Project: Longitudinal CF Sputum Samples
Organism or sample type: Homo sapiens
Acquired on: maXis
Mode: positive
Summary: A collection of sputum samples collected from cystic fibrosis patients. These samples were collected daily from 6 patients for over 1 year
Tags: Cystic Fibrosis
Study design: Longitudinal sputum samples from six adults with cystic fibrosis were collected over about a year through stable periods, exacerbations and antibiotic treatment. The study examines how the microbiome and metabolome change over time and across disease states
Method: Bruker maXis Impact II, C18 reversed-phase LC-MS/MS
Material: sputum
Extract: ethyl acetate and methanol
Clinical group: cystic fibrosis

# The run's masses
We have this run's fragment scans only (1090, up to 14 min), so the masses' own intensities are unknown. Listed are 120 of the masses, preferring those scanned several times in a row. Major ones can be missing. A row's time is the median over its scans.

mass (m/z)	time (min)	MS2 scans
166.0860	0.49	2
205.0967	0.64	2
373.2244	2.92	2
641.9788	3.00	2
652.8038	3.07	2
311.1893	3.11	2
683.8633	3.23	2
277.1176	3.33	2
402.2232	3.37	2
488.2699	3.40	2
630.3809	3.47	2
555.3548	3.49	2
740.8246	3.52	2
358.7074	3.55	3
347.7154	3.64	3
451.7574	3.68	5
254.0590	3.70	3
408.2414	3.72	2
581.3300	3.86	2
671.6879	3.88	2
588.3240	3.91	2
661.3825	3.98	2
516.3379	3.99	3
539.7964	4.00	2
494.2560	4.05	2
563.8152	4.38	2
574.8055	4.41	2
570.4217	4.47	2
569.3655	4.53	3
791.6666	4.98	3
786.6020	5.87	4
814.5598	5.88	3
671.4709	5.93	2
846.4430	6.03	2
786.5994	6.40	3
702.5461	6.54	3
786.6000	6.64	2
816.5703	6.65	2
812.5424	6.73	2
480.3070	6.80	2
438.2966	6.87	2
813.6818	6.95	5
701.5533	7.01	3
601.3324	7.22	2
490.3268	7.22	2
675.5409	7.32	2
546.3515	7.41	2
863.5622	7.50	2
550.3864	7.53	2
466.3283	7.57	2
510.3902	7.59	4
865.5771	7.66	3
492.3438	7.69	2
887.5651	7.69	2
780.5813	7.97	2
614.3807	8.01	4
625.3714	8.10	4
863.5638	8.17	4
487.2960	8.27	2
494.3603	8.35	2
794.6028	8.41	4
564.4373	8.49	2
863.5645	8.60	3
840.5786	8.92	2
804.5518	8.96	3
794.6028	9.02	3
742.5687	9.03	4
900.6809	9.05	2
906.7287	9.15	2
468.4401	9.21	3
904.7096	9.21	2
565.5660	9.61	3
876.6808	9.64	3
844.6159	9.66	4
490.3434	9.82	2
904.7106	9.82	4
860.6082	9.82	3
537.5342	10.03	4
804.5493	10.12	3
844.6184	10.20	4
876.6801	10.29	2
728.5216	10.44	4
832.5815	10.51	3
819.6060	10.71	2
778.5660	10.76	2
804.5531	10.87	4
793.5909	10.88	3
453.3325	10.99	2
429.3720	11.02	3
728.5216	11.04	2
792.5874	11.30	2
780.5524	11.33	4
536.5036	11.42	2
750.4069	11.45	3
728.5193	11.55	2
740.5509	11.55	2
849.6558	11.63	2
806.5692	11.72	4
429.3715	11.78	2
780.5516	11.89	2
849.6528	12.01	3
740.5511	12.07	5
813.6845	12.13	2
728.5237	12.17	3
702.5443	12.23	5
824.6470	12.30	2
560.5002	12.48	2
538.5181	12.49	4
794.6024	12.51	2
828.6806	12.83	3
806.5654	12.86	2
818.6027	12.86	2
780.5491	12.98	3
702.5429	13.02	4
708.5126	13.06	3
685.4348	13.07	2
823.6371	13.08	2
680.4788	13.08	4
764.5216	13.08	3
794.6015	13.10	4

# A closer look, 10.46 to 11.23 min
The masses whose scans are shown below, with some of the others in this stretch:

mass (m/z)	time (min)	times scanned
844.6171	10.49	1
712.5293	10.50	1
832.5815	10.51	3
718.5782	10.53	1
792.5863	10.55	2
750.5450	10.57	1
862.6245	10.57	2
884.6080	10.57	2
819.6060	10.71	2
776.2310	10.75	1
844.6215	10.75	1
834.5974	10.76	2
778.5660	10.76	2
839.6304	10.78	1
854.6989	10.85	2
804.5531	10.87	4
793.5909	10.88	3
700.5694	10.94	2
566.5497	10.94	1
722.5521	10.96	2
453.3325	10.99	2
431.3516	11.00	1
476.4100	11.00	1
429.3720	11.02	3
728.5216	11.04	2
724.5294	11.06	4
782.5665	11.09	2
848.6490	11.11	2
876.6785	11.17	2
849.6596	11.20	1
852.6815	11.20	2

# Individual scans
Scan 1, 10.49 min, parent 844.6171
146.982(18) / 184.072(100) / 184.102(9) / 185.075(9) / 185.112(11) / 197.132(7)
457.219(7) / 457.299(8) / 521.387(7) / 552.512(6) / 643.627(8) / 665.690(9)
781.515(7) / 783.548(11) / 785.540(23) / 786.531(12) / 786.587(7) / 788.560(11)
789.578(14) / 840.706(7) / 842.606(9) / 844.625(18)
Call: Losses from the precursor: C3H9N to 785.540. A weak lead: PC 42:6, C50H88NO8P, [M+H-H2O]+. A better scan would help confirm this.

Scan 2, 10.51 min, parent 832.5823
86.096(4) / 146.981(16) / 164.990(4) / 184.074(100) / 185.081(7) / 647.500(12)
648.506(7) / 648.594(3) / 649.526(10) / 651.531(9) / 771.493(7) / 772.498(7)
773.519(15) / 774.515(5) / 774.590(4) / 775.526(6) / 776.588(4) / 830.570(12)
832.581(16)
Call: Fragments: 775.526 C45H76O8P+, 185.081 C9H13O4+, 86.096 C5H12N+. Ion C48H83NO8P+, likely [M+H]+ of C48H82NO8P; structure open. Likely class: Glycerophospholipids.

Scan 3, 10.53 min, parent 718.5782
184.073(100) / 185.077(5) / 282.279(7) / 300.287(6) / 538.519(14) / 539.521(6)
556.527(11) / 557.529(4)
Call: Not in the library, but it fragments like HexCer 36:0;O4 offset by -44.0262 = -C2H4O. 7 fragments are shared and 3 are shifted. Likely C40H79NO9, observed as [M+H]+. The link is tentative.

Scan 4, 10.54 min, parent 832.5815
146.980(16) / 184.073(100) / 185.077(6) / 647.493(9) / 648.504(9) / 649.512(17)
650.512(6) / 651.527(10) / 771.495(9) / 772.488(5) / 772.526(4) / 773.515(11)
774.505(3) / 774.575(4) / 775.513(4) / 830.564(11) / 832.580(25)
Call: Best ion formula, uncertain: C46H84NNaO8P+.

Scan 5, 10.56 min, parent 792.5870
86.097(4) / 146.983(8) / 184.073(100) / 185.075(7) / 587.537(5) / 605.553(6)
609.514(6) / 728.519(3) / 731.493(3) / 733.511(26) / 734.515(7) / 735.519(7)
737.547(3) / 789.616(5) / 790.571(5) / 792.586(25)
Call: Losses from the precursor: C3H9N to 733.511. Ion C46H83NO7P+, likely [M+H]+ of C46H82NO7P; structure open. A better scan would help confirm this.

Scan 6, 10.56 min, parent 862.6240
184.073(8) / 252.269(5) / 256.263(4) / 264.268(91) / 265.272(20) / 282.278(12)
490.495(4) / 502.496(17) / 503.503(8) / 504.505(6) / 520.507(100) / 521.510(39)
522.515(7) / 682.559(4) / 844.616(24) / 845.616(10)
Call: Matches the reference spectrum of Hex2Cer 18:1;O2/16:0: C46H87NO13, ion [M+H]+. Double-bond positions are not determined.

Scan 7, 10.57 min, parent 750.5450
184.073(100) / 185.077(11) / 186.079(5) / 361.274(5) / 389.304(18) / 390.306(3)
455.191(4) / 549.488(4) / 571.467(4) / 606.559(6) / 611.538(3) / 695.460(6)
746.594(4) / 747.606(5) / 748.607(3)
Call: The ion is C43H77NO7P+.

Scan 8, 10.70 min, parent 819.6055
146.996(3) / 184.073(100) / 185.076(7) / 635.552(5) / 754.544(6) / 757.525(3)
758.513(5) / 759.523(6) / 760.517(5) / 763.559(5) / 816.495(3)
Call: Best ion formula, uncertain: C48H85NO7P+. The selected precursor is its M+1 isotope peak.

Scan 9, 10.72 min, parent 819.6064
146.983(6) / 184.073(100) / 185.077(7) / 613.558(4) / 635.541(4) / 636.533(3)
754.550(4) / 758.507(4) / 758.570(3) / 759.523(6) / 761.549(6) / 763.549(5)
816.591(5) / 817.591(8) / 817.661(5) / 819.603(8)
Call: A weak lead: PC O-40:7, C48H84NO7P, [M+H]+. The selected precursor is its M+1 isotope peak.

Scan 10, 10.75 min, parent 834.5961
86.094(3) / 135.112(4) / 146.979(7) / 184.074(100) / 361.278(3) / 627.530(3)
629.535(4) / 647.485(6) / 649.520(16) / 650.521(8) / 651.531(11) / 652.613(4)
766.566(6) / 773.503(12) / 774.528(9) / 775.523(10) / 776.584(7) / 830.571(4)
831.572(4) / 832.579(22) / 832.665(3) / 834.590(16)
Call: Lipid PC 40:6 (C48H84NO8P, [M+H]+); chains and positions are not fixed.

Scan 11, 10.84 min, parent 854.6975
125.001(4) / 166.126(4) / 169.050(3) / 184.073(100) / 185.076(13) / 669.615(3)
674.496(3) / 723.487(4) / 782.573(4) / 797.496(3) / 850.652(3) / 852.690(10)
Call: ether phosphatidylcholine; PC O-42:3; C50H96NO7P; [M+H]+.

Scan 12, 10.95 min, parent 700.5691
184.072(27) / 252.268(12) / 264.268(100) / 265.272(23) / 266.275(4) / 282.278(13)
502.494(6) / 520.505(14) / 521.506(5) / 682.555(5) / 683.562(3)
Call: hexosylceramide; HexCer 18:1;O2/16:0; C40H77NO8; [M+H]+.

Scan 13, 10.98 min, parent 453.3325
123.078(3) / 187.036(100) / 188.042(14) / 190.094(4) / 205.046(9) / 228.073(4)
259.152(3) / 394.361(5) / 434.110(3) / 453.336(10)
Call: Best ion formula, uncertain: C28H46NaO3+. Another ion of the same compound would help confirm this.

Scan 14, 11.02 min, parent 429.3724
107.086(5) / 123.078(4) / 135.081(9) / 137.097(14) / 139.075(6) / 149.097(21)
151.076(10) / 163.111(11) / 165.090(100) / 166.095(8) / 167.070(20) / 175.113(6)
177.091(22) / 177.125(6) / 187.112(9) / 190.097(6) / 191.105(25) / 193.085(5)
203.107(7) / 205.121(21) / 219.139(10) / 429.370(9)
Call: Assigned product ions: 205.121 C13H17O2+, 191.105 C12H15O2+, 177.091 C11H13O2+, 165.090 C10H13O2+, 163.111 C11H15O+, 151.076 C9H11O2+. Best ion formula, uncertain: C29H49O2+.

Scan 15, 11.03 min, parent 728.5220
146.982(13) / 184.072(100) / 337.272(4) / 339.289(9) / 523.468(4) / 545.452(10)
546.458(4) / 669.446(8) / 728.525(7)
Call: Ion C40H75NO8P+, likely [M+H]+ of C40H74NO8P; structure open. Likely class: Glycerophospholipids.

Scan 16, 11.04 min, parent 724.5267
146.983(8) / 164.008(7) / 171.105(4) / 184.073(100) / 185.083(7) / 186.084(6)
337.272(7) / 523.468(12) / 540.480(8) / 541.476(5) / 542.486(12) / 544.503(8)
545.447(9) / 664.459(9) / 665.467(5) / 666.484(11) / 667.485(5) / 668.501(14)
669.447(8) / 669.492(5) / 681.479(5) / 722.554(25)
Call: Fragment formulas: 668.501 C38H71NO6P+, 666.484 C38H69NO6P+. Best ion formula, uncertain: C41H75NO7P+.

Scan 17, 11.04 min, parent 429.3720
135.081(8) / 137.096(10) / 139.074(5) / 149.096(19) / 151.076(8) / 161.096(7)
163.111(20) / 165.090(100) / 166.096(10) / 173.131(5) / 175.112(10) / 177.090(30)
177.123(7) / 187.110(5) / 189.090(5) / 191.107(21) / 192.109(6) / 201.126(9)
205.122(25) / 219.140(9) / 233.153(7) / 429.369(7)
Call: Assigned product ions: 205.122 C13H17O2+, 191.107 C12H15O2+, 177.090 C11H13O2+, 165.090 C10H13O2+. Best ion formula, uncertain: C29H49O2+.

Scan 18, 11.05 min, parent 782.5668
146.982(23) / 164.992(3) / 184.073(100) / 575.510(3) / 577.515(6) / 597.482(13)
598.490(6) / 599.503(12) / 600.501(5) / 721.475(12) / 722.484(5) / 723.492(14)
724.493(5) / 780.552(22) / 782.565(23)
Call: Losses from the precursor: C3H9N to 723.492. Fragments: 723.492 C41H72O8P+, 599.503 C39H67O4+, 597.482 C32H70O7P+, 577.515 C37H69O4+. Best ion formula, uncertain: C44H81NO8P+.

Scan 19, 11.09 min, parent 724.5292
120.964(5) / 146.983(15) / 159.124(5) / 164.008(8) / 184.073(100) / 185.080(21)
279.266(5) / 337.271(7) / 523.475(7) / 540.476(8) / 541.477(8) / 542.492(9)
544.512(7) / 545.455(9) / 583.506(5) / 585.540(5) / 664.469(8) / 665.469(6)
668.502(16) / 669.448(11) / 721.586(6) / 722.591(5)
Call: Best ion formula, uncertain: C41H75NO7P+. A better scan would help confirm this.

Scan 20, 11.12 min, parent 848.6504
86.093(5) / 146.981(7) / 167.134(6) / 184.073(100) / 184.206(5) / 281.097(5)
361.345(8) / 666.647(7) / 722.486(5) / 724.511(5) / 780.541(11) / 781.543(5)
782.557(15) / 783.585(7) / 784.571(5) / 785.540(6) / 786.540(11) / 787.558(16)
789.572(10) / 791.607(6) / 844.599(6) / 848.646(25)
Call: Assigned ions: 361.345 C25H45O+, 184.206 C12H26N+. Ion C50H91NO7P+, likely [M+H]+ of C50H90NO7P; structure open.

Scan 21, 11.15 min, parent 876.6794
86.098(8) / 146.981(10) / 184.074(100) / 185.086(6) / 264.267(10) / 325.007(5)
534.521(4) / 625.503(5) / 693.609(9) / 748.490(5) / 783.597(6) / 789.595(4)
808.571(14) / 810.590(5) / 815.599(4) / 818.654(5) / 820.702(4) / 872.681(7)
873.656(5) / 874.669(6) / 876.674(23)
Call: The ion is C52H95NO7P+. A better scan would help confirm this.

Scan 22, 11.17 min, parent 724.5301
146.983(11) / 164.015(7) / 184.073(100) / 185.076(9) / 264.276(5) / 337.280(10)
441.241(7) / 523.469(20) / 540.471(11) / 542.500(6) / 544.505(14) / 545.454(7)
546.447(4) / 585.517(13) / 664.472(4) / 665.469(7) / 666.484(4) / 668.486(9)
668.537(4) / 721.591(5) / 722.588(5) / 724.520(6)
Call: Ion C41H75NO7P+, likely [M+H]+ of C41H74NO7P; structure open. A better scan would help confirm this.

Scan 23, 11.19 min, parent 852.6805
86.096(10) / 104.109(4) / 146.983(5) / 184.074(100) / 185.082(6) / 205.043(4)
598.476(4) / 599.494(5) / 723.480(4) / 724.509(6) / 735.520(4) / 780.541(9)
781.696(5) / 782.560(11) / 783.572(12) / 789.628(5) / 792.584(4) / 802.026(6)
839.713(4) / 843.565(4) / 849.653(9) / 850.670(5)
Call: Best ion formula, uncertain: C50H95NO7P+.

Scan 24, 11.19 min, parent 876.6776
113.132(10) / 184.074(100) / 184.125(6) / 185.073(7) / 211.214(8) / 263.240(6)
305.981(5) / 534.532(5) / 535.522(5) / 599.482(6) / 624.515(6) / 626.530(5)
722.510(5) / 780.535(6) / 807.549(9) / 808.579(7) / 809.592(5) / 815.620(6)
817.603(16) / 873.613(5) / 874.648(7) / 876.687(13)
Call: Losses from the precursor: C3H9N to 817.603. Best ion formula, uncertain: C50H96NNaO7P+. Another ion of the same compound would help confirm this.

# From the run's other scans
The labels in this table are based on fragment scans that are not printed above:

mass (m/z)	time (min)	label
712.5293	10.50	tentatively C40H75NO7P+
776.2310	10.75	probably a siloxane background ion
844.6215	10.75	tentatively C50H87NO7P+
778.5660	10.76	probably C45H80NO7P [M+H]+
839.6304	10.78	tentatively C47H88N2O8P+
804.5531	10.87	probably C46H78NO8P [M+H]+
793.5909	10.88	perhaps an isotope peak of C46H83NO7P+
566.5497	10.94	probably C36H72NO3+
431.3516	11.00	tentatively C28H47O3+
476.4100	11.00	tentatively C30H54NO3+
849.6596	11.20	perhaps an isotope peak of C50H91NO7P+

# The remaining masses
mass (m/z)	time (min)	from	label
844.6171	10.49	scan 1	tentatively PC 42:6, C50H88NO8P [M+H-H2O]+
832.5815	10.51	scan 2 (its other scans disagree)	probably C48H82NO8P [M+H]+
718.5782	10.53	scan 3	probably C40H79NO9 [M+H]+
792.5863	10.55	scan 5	probably C46H82NO7P [M+H]+
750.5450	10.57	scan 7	C43H77NO7P+
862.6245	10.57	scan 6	putatively Hex2Cer 18:1;O2/16:0, C46H87NO13 [M+H]+
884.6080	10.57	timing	probably [M+Na]+ of the molecule that gives 862.6245 (putatively Hex2Cer 18:1;O2/16:0)
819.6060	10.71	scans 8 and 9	perhaps an isotope peak of C48H85NO7P+
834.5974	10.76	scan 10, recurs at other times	PC 40:6, C48H84NO8P [M+H]+ (perhaps background, or a peak's tail)
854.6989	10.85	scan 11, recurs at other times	PC O-42:3, C50H96NO7P [M+H]+ (perhaps background, or a peak's tail)
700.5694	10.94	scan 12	HexCer 18:1;O2/16:0, C40H77NO8 [M+H]+
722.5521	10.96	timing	probably [M+Na]+ of the molecule that gives 700.5694 (HexCer 18:1;O2/16:0)
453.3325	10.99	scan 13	tentatively C28H46NaO3+
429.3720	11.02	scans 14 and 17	tentatively C29H49O2+
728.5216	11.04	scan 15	probably C40H74NO8P [M+H]+
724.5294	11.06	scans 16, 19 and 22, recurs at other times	probably C41H74NO7P [M+H]+ (perhaps background, or a peak's tail)
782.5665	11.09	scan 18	tentatively C44H81NO8P+
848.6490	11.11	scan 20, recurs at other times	probably C50H90NO7P [M+H]+ (perhaps background, or a peak's tail)
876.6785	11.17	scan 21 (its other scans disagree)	probably C52H95NO7P+
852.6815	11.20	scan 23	tentatively C50H95NO7P+

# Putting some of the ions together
- At 10.57 min, 2 masses probably come from one molecule, putatively Hex2Cer 18:1;O2/16:0 (C46H87NO13): 862.6245 [M+H]+ and 884.6080 [M+Na]+.
- At 10.94 min, 2 masses probably come from one molecule, HexCer 18:1;O2/16:0 (C40H77NO8): 700.5694 [M+H]+ and 722.5521 [M+Na]+.